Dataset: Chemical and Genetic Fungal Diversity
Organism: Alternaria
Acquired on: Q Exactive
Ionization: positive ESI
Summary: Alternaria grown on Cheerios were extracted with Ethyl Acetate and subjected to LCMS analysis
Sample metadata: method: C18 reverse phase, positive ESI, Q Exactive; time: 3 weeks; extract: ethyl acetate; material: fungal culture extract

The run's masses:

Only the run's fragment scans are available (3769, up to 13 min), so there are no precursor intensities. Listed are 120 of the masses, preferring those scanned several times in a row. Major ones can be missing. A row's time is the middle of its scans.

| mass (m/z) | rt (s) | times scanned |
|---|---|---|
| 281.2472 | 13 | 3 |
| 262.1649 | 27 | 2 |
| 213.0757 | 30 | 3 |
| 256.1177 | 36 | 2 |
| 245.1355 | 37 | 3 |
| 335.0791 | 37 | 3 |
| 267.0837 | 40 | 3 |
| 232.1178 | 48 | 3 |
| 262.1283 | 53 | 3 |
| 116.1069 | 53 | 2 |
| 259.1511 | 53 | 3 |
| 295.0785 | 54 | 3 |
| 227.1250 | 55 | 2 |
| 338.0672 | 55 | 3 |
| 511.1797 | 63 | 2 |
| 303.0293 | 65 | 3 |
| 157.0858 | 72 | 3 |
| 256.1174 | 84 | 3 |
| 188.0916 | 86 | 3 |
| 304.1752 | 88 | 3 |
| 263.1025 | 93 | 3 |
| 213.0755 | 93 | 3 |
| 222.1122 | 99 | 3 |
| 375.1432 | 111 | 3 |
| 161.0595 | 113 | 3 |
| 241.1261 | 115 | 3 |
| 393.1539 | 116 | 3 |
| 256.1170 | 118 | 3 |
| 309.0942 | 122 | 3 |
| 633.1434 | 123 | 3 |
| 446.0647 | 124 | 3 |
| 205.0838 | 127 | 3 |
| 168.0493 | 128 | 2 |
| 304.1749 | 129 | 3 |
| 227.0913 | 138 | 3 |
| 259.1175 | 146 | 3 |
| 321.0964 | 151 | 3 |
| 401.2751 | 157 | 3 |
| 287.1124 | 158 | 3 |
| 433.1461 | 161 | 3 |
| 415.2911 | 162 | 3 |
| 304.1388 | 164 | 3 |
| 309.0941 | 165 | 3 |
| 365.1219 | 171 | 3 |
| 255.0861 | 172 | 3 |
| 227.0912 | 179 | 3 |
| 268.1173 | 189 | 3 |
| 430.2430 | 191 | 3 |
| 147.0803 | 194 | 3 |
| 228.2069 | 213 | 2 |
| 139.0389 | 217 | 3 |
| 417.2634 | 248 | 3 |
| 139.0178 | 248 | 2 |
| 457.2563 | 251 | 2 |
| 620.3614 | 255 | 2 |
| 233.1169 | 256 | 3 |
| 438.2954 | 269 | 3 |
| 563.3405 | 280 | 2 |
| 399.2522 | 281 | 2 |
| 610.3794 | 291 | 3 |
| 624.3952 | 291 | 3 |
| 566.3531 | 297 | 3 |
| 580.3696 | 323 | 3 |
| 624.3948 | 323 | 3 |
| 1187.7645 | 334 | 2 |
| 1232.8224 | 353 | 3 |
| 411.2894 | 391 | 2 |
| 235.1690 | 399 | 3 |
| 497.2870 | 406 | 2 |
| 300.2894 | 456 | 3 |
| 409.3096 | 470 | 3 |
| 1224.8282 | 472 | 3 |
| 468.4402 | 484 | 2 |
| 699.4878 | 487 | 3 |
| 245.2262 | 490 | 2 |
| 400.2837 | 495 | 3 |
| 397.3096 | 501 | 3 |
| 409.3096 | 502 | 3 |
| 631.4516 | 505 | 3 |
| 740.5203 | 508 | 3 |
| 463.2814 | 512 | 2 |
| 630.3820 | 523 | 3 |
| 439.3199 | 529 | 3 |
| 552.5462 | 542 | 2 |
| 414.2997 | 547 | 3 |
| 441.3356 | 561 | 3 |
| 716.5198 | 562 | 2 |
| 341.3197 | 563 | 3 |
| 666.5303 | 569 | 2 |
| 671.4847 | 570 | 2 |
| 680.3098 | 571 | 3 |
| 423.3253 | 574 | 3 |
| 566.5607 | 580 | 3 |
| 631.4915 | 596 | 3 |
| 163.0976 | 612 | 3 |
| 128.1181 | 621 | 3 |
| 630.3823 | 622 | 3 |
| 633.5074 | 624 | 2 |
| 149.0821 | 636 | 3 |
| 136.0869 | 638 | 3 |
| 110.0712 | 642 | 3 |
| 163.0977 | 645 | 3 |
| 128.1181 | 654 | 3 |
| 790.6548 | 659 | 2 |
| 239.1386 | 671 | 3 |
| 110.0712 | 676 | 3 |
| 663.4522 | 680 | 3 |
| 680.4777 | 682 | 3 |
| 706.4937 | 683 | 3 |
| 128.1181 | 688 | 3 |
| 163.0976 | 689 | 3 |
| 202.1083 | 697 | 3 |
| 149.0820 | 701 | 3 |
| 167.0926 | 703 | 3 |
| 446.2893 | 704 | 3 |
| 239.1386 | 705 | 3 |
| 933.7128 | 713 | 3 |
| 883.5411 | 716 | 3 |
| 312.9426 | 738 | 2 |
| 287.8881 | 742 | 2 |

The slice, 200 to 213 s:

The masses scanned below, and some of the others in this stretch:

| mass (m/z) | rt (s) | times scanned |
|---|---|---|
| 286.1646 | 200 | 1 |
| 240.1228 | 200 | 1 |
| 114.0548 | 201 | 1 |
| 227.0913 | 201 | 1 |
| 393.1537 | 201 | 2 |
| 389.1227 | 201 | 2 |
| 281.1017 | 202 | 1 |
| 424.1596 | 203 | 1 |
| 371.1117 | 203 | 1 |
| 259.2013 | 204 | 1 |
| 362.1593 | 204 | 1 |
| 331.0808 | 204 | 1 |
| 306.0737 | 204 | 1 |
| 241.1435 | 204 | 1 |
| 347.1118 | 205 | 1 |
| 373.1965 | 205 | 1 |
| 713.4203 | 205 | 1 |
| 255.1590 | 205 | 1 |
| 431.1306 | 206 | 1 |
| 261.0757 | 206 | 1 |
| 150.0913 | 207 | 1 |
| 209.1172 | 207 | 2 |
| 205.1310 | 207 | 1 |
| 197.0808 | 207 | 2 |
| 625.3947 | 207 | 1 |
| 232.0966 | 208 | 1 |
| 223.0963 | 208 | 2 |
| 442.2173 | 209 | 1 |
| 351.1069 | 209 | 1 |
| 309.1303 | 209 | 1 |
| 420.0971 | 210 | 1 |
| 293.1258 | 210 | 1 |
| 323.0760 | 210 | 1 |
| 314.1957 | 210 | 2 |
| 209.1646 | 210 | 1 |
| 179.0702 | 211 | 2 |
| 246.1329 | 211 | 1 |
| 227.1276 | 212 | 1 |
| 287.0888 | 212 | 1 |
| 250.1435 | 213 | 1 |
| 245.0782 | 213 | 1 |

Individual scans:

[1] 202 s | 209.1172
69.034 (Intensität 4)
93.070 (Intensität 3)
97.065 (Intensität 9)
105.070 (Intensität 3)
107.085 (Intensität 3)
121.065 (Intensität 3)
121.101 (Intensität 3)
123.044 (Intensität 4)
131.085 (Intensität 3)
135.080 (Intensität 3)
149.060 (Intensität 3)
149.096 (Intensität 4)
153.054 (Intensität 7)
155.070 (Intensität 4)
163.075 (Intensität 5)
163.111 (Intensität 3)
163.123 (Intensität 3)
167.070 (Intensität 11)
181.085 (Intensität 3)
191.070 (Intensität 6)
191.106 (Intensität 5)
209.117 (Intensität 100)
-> Precursor ion composition C12H17O3+; no structure assigned.
Assigned peaks:
- m/z 69.034 C4H5O+
- m/z 93.070 C7H9+
- m/z 97.065 C6H9O+
- m/z 105.070 C8H9+
- m/z 107.085 C8H11+
- m/z 121.065 C8H9O+ (C4H8O2 lost)
- m/z 123.044 C7H7O2+ (C5H10O lost)
- m/z 131.085 C10H11+ (C2H6O3 lost)
- m/z 135.080 C9H11O+ (C3H6O2 lost)
- m/z 149.060 C9H9O2+ (C3H8O lost)
- m/z 149.096 C10H13O+ (C2H4O2 lost)
- m/z 153.054 C8H9O3+ (C4H8 lost)
- m/z 155.070 C8H11O3+ (C4H6 lost)
- m/z 163.075 C10H11O2+ (C2H6O lost)
- m/z 163.111 C11H15O+ (CH2O2 lost)
- m/z 167.070 C9H11O3+ (C3H6 lost)
- m/z 181.085 C10H13O3+ (C2H4 lost)
- m/z 191.106 C12H15O2+ (H2O lost)
- m/z 209.117 C12H17O3+ precursor

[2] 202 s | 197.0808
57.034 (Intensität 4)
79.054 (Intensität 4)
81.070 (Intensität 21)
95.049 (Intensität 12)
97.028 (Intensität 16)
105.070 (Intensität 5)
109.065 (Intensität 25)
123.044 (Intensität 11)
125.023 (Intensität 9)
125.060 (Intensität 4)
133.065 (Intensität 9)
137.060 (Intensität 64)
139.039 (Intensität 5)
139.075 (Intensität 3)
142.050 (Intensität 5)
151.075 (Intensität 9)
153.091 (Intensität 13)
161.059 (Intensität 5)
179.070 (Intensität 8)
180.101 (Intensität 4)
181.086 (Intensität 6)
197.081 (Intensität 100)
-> Ion formula C10H13O4+; adduct and structure open.
Assigned peaks:
- m/z 57.034 C3H5O+
- m/z 79.054 C6H7+
- m/z 81.070 C6H9+
- m/z 95.049 C6H7O+
- m/z 97.028 C5H5O2+
- m/z 105.070 C8H9+ (C2H4O4 lost)
- m/z 109.065 C7H9O+ (C3H4O3 lost)
- m/z 123.044 C7H7O2+ (C3H6O2 lost)
- m/z 125.023 C6H5O3+ (C4H8O lost)
- m/z 125.060 C7H9O2+ (C3H4O2 lost)
- m/z 133.065 C9H9O+ (CH2O2 + H2O lost)
- m/z 137.060 C8H9O2+ (C2H4O2 lost)
- m/z 139.039 C7H7O3+ (C3H6O lost)
- m/z 139.075 C8H11O2+ (C2H2O2 lost)
- m/z 151.075 C9H11O2+ (CH2O2 lost)
- m/z 153.091 C9H13O2+ (CO2 lost)
- m/z 161.059 C10H9O2+ (2 H2O lost)
- m/z 179.070 C10H11O3+ (H2O lost)
- m/z 197.081 C10H13O4+ precursor

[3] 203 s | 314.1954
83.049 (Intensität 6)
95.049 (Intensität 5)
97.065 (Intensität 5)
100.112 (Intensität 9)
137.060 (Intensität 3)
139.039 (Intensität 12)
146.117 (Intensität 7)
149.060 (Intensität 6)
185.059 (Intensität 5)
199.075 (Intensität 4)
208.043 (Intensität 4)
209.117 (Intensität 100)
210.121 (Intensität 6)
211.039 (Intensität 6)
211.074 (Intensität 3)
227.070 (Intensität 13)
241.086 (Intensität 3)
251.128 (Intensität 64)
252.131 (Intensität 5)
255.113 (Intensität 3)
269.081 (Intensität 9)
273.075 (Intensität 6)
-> Ion C16H28NO5+, likely [M+NH4]+ of C16H24O5; structure open.
Assigned peaks:
- m/z 83.049 C5H7O+
- m/z 95.049 C6H7O+
- m/z 97.065 C6H9O+
- m/z 139.039 C7H7O3+
- m/z 149.060 C9H9O2+
- m/z 209.117 C12H17O3+
- m/z 251.128 C14H19O4+

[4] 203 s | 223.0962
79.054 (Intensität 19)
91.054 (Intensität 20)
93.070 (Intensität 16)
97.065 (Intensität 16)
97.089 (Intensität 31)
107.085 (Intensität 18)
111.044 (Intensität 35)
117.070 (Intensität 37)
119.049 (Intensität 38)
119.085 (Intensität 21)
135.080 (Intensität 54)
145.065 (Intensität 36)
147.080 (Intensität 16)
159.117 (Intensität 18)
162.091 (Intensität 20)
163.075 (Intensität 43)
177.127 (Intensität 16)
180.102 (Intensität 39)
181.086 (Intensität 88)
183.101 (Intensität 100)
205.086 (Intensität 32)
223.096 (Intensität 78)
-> Ion formula C12H15O4+; adduct and structure open. A better scan would help confirm this.
Assigned peaks:
- m/z 79.054 C6H7+
- m/z 91.054 C7H7+
- m/z 93.070 C7H9+
- m/z 97.065 C6H9O+
- m/z 107.085 C8H11+
- m/z 111.044 C6H7O2+
- m/z 117.070 C9H9+
- m/z 119.049 C8H7O+
- m/z 119.085 C9H11+
- m/z 135.080 C9H11O+ (C3H4O3 lost)
- m/z 145.065 C10H9O+ (C2H6O3 lost)
- m/z 147.080 C10H11O+ (C2H4O3 lost)
- m/z 163.075 C10H11O2+ (C2H4O2 lost)
- m/z 181.086 C10H13O3+ (C2H2O lost)
- m/z 205.086 C12H13O3+ (H2O lost)
- m/z 223.096 C12H15O4+ precursor

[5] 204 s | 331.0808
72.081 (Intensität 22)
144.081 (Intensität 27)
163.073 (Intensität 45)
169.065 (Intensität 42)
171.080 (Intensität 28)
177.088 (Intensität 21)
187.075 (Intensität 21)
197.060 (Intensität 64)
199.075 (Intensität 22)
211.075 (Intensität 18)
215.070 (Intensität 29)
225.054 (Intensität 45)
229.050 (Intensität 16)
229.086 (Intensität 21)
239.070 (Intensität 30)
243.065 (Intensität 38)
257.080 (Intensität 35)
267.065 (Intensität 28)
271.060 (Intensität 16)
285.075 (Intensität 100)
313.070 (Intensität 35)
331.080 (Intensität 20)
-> Precursor loses H2O to 313.070, CH2O2 to 285.075, CH2O2 + H2O to 267.065, C2H2O3 to 257.080. Fragments with one fitting formula: 144.081 C10H10N+, 72.081 C4H10N+. No confident formula. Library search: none.

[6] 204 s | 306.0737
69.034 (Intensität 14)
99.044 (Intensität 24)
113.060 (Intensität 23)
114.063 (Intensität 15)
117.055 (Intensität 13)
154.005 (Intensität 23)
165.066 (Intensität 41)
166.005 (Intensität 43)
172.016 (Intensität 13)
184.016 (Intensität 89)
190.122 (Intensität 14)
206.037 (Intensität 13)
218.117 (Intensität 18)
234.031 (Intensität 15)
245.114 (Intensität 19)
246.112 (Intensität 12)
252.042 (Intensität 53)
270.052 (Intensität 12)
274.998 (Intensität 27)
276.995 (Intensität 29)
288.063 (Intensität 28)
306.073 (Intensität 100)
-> Ion C12H17ClNO6+, likely [M+H]+ of C12H16ClNO6; structure open. Class: Benzene and substituted derivatives.
Assigned peaks:
- m/z 69.034 C4H5O+
- m/z 99.044 C5H7O2+
- m/z 113.060 C6H9O2+
- m/z 117.055 C5H9O3+
- m/z 154.005 C7H5ClNO+
- m/z 166.005 C8H5ClNO+
- m/z 172.016 C7H7ClNO2+
- m/z 184.016 C8H7ClNO2+
- m/z 206.037 C11H9ClNO+
- m/z 234.031 C12H9ClNO2+
- m/z 252.042 C12H11ClNO3+ (3 H2O lost)
- m/z 270.052 C12H13ClNO4+ (2 H2O lost)
- m/z 288.063 C12H15ClNO5+ (H2O lost)
- m/z 306.073 C12H17ClNO6+ precursor

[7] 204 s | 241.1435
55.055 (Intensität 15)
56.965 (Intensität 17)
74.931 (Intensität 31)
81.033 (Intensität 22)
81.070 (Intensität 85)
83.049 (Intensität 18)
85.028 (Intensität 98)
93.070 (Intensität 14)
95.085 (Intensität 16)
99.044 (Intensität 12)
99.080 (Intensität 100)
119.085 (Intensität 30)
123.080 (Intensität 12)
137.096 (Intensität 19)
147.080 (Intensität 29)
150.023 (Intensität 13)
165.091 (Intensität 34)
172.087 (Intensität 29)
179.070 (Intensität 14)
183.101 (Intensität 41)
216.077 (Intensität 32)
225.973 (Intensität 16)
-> Ion formula probably C13H21O4+.
Assigned peaks:
- m/z 55.055 C4H7+
- m/z 81.033 C5H5O+
- m/z 81.070 C6H9+
- m/z 83.049 C5H7O+
- m/z 85.028 C4H5O2+
- m/z 93.070 C7H9+
- m/z 95.085 C7H11+
- m/z 99.044 C5H7O2+
- m/z 99.080 C6H11O+
- m/z 119.085 C9H11+
- m/z 123.080 C8H11O+
- m/z 137.096 C9H13O+
- m/z 147.080 C10H11O+
- m/z 165.091 C10H13O2+ (C3H8O2 lost)
- m/z 179.070 C10H11O3+
- m/z 183.101 C10H15O3+ (C3H6O lost)
Chance of each structure for C13H20O4 [M+H]+:
- 4% CC1(C)OC(=O)C=C(CC(O)C2CCCC2)O1
- 4% CC1=CC(O)(C2(C)OC(C)(C)OC2=O)CCC1
- 3% 10-hydroxy-10-methyl-9-oxo-dodec-2-en-1,4-olide, CCC(C)(O)C(=O)CCCCC1C=CC(=O)O1
- 89% not listed

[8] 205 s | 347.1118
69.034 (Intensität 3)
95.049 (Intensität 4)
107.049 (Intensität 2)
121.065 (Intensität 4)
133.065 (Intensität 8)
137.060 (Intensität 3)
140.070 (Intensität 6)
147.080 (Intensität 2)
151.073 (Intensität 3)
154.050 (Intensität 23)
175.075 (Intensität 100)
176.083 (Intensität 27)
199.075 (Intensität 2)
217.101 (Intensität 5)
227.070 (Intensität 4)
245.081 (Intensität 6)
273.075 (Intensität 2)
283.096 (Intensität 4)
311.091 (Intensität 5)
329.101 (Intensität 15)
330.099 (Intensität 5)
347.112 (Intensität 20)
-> Ion formula C18H19O7+; adduct and structure open.
Assigned peaks:
- m/z 121.065 C8H9O+
- m/z 133.065 C9H9O+
- m/z 175.075 C11H11O2+
- m/z 176.083 C11H12O2+•
- m/z 217.101 C17H13+
- m/z 227.070 C14H11O3+
- m/z 245.081 C14H13O4+
- m/z 311.091 C18H15O5+ (2 H2O lost)
- m/z 329.101 C18H17O6+ (H2O lost)
- m/z 347.112 C18H19O7+ precursor

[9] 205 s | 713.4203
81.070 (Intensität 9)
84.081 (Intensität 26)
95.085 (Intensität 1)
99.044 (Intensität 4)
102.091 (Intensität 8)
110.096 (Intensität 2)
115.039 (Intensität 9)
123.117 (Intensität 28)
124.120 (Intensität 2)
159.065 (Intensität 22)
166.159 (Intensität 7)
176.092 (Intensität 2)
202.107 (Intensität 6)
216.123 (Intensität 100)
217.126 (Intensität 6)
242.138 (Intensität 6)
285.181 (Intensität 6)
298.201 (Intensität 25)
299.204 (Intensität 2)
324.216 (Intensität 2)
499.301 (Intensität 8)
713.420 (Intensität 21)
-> Ion formula probably C36H61N2O12+.
Assigned peaks:
- m/z 81.070 C6H9+
- m/z 84.081 C5H10N+
- m/z 99.044 C5H7O2+
- m/z 102.091 C5H12NO+
- m/z 115.039 C5H7O3+
- m/z 123.117 C9H15+
- m/z 159.065 C7H11O4+
- m/z 166.159 C11H20N+
- m/z 202.107 C9H16NO4+
- m/z 216.123 C10H18NO4+
- m/z 242.138 C12H20NO4+
- m/z 285.181 C14H25N2O4+
- m/z 298.201 C16H28NO4+
- m/z 499.301 C25H43N2O8+
- m/z 713.420 C36H61N2O12+ precursor

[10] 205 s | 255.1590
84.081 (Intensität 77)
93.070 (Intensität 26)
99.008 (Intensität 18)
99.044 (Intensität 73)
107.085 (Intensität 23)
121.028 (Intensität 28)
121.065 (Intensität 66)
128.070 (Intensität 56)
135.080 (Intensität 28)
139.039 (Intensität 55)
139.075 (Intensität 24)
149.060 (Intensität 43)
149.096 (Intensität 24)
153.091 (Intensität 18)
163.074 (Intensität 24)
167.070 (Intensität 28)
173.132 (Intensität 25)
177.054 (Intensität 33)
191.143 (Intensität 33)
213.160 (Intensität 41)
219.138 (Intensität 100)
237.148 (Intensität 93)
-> Precursor loses H2O to 237.148, 2 H2O to 219.138, CH2O2 + H2O to 191.143. Fragments with one fitting formula: 149.096 C10H13O+, 139.039 C7H7O3+, 135.080 C9H11O+, 121.065 C8H9O+, 107.085 C8H11+, 99.044 C5H7O2+, 99.008 C4H3O3+, 93.070 C7H9+, 84.081 C5H10N+. No confident formula. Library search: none.

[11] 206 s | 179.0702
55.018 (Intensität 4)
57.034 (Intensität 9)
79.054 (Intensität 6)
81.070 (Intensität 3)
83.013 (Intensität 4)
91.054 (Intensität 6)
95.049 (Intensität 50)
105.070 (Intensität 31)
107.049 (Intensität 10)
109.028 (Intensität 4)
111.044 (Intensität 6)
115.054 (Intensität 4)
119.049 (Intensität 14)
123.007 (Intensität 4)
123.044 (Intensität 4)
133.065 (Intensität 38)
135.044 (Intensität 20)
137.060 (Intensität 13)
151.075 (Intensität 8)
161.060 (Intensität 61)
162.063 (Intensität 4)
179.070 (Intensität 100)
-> Ion formula C10H11O3+; adduct and structure open.
Assigned peaks:
- m/z 55.018 C3H3O+
- m/z 57.034 C3H5O+
- m/z 79.054 C6H7+
- m/z 81.070 C6H9+ (C4H2O3 lost)
- m/z 83.013 C4H3O2+ (C6H8O lost)
- m/z 91.054 C7H7+ (C3H4O3 lost)
- m/z 95.049 C6H7O+ (C4H4O2 lost)
- m/z 105.070 C8H9+ (C2H2O3 lost)
- m/z 107.049 C7H7O+ (C3H4O2 lost)
- m/z 109.028 C6H5O2+ (C4H6O lost)
- m/z 111.044 C6H7O2+ (C4H4O lost)
- m/z 115.054 C9H7+ (CH2O2 + H2O lost)
- m/z 119.049 C8H7O+ (C2H4O2 lost)
- m/z 123.044 C7H7O2+ (C3H4O lost)
- m/z 133.065 C9H9O+ (CH2O2 lost)
- m/z 135.044 C8H7O2+ (C2H4O lost)
- m/z 137.060 C8H9O2+ (C2H2O lost)
- m/z 151.075 C9H11O2+ (CO lost)
- m/z 161.060 C10H9O2+ (H2O lost)
- m/z 179.070 C10H11O3+ precursor

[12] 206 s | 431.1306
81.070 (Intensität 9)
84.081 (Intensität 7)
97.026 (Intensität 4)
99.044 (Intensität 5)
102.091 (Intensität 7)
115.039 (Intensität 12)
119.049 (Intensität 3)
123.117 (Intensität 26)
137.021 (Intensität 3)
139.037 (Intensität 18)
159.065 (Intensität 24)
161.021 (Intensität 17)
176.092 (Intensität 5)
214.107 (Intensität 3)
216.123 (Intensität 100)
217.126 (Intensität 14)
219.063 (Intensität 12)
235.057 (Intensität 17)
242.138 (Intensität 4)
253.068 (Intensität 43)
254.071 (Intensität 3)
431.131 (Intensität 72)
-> Ion formula probably C20H24NaO9+. Another ion of the same compound would help confirm this.
Assigned peaks:
- m/z 81.070 C6H9+
- m/z 99.044 C5H7O2+
- m/z 115.039 C5H7O3+
- m/z 123.117 C9H15+
- m/z 139.037 C5H8NaO3+
- m/z 159.065 C7H11O4+
- m/z 161.021 C7H6NaO3+
- m/z 219.063 C10H12NaO4+
- m/z 235.057 C10H12NaO5+
- m/z 253.068 C10H14NaO6+
- m/z 431.131 C20H24NaO9+ precursor

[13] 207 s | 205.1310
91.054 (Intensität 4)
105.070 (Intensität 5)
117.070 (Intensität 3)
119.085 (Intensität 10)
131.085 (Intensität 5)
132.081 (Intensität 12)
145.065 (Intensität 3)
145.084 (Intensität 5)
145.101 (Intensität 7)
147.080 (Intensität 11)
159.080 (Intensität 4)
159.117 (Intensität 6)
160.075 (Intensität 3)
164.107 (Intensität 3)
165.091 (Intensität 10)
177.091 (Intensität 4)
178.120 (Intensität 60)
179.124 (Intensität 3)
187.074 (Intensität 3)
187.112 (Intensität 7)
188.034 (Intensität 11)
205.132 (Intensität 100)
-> Ion formula probably C10H18N2NaO+. A better scan would help confirm this.
Assigned peaks:
- m/z 91.054 C7H7+
- m/z 105.070 C8H9+
- m/z 117.070 C9H9+
- m/z 119.085 C9H11+
- m/z 131.085 C10H11+
- m/z 132.081 C9H10N+
- m/z 164.107 C10H14NO+
- m/z 178.120 C9H17NNaO+ (HCN lost)
- m/z 205.132 C10H18N2NaO+ precursor

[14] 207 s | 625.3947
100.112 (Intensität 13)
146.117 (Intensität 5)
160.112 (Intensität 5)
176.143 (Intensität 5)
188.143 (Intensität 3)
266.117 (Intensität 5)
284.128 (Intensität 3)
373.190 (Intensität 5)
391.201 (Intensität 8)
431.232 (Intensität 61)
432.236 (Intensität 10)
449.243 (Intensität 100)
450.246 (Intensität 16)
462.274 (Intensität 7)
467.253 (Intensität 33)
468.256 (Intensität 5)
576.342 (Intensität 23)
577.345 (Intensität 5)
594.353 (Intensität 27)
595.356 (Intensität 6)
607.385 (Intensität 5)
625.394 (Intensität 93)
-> Ion C35H53N4O6+, likely [M+H]+ of C35H52N4O6; structure open.
Assigned peaks:
- m/z 100.112 C6H14N+
- m/z 146.117 C7H16NO2+
- m/z 160.112 C11H14N+
- m/z 176.143 C12H18N+
- m/z 266.117 C17H16NO2+
- m/z 391.201 C24H27N2O3+
- m/z 449.243 C27H33N2O4+
- m/z 462.274 C28H36N3O3+
- m/z 467.253 C27H35N2O5+
- m/z 576.342 C34H46N3O5+
- m/z 594.353 C34H48N3O6+ (CH5N lost)
- m/z 607.385 C35H51N4O5+ (H2O lost)
- m/z 625.394 C35H53N4O6+ precursor
Chance of each structure for C35H52N4O6 [M+H]+:
- 43% Citrinadin A, CNC12CN3C(C)CC(OC(=O)C(C(C)C)N(C)C)CC3CC1(O)C(C)(C)C1(C2)C(=O)Nc2c(C(=O)C3OC3(C)C)cccc21
- 3% CCC(C)C(NC)C(=O)OC1CC(C)N2CC3(NC)CC4(C(=O)Nc5c(C(=O)C6OC6(C)C)cccc54)C(C)(C)C3(O)CC2C1 (in silico)
- 54% not listed

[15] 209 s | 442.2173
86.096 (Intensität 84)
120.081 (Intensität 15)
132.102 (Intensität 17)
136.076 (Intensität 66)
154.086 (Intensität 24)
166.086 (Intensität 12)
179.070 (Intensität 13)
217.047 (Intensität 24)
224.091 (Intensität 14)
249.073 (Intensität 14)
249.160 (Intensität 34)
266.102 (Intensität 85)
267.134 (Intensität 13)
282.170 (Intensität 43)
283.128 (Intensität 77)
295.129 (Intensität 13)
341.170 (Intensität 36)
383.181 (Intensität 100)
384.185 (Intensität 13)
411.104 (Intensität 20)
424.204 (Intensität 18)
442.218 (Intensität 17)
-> Ion C20H32N3O8+, likely [M+H]+ of C20H31N3O8; structure open.
Assigned peaks:
- m/z 86.096 C5H12N+
- m/z 120.081 C8H10N+
- m/z 132.102 C6H14NO2+
- m/z 136.076 C8H10NO+
- m/z 154.086 C8H12NO2+
- m/z 166.086 C9H12NO2+
- m/z 179.070 C10H11O3+
- m/z 217.047 C10H7N3O3+•
- m/z 224.091 C11H14NO4+
- m/z 249.160 C14H21N2O2+
- m/z 266.102 C13H16NO5+
- m/z 267.134 C13H19N2O4+
- m/z 282.170 C15H24NO4+
- m/z 283.128 C13H19N2O5+
- m/z 295.129 C14H19N2O5+
- m/z 341.170 C16H25N2O6+
- m/z 383.181 C18H27N2O7+ (C2H5NO lost)
- m/z 442.218 C20H32N3O8+ precursor

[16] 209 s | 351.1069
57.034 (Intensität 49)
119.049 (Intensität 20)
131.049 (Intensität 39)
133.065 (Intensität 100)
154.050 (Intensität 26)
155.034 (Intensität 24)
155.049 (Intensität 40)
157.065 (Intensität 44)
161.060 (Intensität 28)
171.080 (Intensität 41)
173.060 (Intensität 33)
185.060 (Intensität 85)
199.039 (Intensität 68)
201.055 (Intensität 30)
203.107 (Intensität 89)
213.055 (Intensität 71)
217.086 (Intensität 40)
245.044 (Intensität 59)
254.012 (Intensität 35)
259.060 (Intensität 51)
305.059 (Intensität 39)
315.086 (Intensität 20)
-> Ion C17H19O8+, likely [M+H]+ of C17H18O8; structure open.
Assigned peaks:
- m/z 57.034 C3H5O+
- m/z 119.049 C8H7O+
- m/z 131.049 C9H7O+
- m/z 133.065 C9H9O+
- m/z 155.034 C7H7O4+
- m/z 155.049 C11H7O+
- m/z 157.065 C11H9O+
- m/z 161.060 C10H9O2+
- m/z 171.080 C12H11O+
- m/z 173.060 C11H9O2+
- m/z 185.060 C12H9O2+
- m/z 199.039 C12H7O3+
- m/z 201.055 C12H9O3+
- m/z 203.107 C13H15O2+
- m/z 213.055 C13H9O3+
- m/z 217.086 C13H13O3+
- m/z 245.044 C13H9O5+
- m/z 259.060 C14H11O5+ (C3H8O3 lost)
- m/z 315.086 C17H15O6+ (2 H2O lost)

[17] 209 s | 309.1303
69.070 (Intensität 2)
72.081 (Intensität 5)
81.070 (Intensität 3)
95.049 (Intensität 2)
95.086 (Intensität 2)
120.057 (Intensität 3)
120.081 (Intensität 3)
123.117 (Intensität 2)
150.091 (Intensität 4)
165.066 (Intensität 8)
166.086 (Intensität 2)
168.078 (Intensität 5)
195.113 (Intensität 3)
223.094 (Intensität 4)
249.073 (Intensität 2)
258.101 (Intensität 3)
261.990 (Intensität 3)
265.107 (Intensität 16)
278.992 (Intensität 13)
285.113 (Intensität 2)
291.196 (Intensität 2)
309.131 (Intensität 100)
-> Fragments with one fitting formula: 150.091 C9H12NO+, 123.117 C9H15+, 120.081 C8H10N+, 95.086 C7H11+, 95.049 C6H7O+, 81.070 C6H9+, 72.081 C4H10N+, 69.070 C5H9+. No confident formula. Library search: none.

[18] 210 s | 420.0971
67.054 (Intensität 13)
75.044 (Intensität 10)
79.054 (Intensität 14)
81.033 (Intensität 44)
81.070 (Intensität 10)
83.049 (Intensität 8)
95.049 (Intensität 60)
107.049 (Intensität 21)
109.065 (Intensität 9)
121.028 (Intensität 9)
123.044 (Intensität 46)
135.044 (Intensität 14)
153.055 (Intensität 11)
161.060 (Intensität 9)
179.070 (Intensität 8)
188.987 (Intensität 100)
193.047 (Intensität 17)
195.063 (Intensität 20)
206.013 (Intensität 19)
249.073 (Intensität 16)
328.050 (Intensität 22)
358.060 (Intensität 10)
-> Fragments with one fitting formula: 153.055 C8H9O3+, 123.044 C7H7O2+, 109.065 C7H9O+, 107.049 C7H7O+, 95.049 C6H7O+, 83.049 C5H7O+, 81.070 C6H9+, 81.033 C5H5O+, 79.054 C6H7+, 75.044 C3H7O2+, 67.054 C5H7+. No confident formula. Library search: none.

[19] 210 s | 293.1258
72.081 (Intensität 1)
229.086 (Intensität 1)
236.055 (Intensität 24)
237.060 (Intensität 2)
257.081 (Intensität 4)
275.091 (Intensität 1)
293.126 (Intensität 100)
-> Tentatively Quinolactacin A, CCC(C)C1N=C(O)c2c1n(C)c1ccccc1c2=O (C16H18N2O2, [M+Na]+). Class: Quinolines and derivatives.
Assigned peaks:
- m/z 236.055 C12H9N2NaO2+•
- m/z 293.126 C16H18N2NaO2+ precursor
Chance of each structure for C16H18N2O2 [M+Na]+:
- 59% Quinolactacin A, CCC(C)C1N=C(O)c2c1n(C)c1ccccc1c2=O
- 9% Quinolactacin E, CC(C)CC1NC(=O)c2c1n(C)c1ccccc1c2=O
- 32% not listed

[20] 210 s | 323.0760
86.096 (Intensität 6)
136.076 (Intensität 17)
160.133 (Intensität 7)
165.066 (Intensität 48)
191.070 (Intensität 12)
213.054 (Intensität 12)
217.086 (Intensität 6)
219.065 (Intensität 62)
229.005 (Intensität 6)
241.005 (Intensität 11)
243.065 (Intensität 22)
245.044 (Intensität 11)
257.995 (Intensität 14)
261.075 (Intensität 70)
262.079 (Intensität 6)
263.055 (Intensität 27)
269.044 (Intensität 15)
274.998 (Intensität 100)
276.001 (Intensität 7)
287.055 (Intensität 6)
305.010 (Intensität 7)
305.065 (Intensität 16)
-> Ion C15H15O8+, likely [M+H]+ of C15H14O8; structure open.
Assigned peaks:
- m/z 191.070 C11H11O3+
- m/z 213.054 C13H9O3+
- m/z 217.086 C13H13O3+
- m/z 219.065 C12H11O4+
- m/z 243.065 C14H11O4+ (CH4O4 lost)
- m/z 245.044 C13H9O5+ (C2H6O3 lost)
- m/z 261.075 C14H13O5+ (CH2O3 lost)
- m/z 263.055 C13H11O6+ (C2H4O2 lost)
- m/z 269.044 C15H9O5+ (3 H2O lost)
- m/z 287.055 C15H11O6+ (2 H2O lost)
- m/z 305.065 C15H13O7+ (H2O lost)
Chance of each structure for C15H14O8 [M+H]+:
- 31% COc1cc(O)c(C(=O)O)c(C2=CC(=O)OC2(C)CC(=O)O)c1
- 8% COc1cc(O)c2c(c1)C1(CC(=O)O)OC(=O)CC1(C)OC2=O
- 6% COc1cc(O)c2c(c1)C(=CC(=O)O)C(C)(CC(=O)O)OC2=O
- 55% not listed

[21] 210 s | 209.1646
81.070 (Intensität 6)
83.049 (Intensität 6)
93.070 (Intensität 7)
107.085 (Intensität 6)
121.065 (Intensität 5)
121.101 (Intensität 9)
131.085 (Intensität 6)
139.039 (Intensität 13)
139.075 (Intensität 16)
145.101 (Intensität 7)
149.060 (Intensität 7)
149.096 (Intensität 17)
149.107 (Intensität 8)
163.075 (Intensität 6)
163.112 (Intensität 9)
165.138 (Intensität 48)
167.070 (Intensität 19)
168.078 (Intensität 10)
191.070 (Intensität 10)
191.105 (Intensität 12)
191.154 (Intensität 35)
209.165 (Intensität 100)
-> Ion formula probably C12H21N2O+.
Assigned peaks:
- m/z 81.070 C6H9+
- m/z 83.049 C5H7O+
- m/z 93.070 C7H9+
- m/z 107.085 C8H11+
- m/z 121.065 C8H9O+ (C4H12N2 lost)
- m/z 131.085 C10H11+
- m/z 145.101 C11H13+
- m/z 149.096 C10H13O+ (C2H8N2 lost)
- m/z 149.107 C9H13N2+ (C3H8O lost)
- m/z 163.112 C11H15O+ (CH6N2 lost)
- m/z 165.138 C10H17N2+ (C2H4O lost)
- m/z 191.154 C12H19N2+ (H2O lost)
- m/z 209.165 C12H21N2O+ precursor

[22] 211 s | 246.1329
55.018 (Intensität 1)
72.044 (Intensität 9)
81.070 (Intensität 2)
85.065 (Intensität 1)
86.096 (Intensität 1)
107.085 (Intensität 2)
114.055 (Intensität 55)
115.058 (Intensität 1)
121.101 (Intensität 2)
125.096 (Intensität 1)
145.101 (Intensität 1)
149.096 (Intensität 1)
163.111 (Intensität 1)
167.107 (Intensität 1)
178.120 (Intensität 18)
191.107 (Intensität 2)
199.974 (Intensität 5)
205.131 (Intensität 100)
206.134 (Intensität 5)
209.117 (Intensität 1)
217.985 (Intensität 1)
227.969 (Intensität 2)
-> Ion C11H20NO5+, likely [M+H]+ of C11H19NO5; structure open.
Assigned peaks:
- m/z 72.044 C3H6NO+
- m/z 114.055 C5H8NO2+

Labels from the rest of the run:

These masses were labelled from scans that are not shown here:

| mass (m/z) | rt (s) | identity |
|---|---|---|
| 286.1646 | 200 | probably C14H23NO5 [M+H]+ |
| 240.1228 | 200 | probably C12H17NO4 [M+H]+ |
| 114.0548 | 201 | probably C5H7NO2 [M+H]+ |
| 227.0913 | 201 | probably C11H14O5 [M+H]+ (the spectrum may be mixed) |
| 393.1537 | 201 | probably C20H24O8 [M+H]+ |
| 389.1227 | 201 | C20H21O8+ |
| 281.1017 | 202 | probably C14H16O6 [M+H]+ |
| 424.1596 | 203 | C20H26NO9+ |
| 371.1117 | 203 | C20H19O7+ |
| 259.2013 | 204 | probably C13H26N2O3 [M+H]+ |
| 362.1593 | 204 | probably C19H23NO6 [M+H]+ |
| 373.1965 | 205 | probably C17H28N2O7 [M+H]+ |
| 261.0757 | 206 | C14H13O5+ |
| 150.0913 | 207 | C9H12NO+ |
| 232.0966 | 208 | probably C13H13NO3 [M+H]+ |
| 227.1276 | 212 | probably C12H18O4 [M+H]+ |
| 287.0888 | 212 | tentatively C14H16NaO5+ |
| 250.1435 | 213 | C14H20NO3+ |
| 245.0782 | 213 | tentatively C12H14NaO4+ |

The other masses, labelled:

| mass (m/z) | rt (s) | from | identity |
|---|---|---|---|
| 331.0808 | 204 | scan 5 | no label |
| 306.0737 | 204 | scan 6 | probably C12H16ClNO6 [M+H]+ |
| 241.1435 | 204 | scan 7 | tentatively C13H21O4+ |
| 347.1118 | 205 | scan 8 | C18H19O7+ |
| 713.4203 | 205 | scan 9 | tentatively C36H61N2O12+ |
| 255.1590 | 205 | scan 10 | no label |
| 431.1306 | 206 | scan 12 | tentatively C20H24NaO9+ |
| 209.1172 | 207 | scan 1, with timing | probably [M+H-H2O]+ of the molecule that gives 227.1276 (C12H18O4) |
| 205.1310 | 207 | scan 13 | tentatively C10H18N2NaO+ |
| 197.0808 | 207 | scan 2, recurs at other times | C10H13O4+ (perhaps background, or a peak's tail) |
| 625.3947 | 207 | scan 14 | probably C35H52N4O6 [M+H]+ |
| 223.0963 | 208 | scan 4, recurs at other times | probably C12H15O4+ (perhaps background, or a peak's tail) |
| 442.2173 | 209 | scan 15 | probably C20H31N3O8 [M+H]+ |
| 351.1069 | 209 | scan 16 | probably C17H18O8 [M+H]+ |
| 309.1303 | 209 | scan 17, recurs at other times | no label (perhaps background, or a peak's tail) |
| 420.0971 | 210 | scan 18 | no label |
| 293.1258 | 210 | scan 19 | tentatively Quinolactacin A, C16H18N2O2 [M+Na]+ |
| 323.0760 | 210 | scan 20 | probably C15H14O8 [M+H]+ |
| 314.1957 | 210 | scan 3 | probably C16H24O5 [M+NH4]+ |
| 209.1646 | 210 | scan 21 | tentatively C12H21N2O+ |
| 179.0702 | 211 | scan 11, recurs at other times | C10H11O3+ (perhaps background, or a peak's tail) |
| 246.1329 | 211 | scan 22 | probably C11H19NO5 [M+H]+ |

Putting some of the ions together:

- At 212 s, 2 masses probably come from one molecule, C12H18O4: 227.1276 [M+H]+ and 209.1172 [M+H-H2O]+.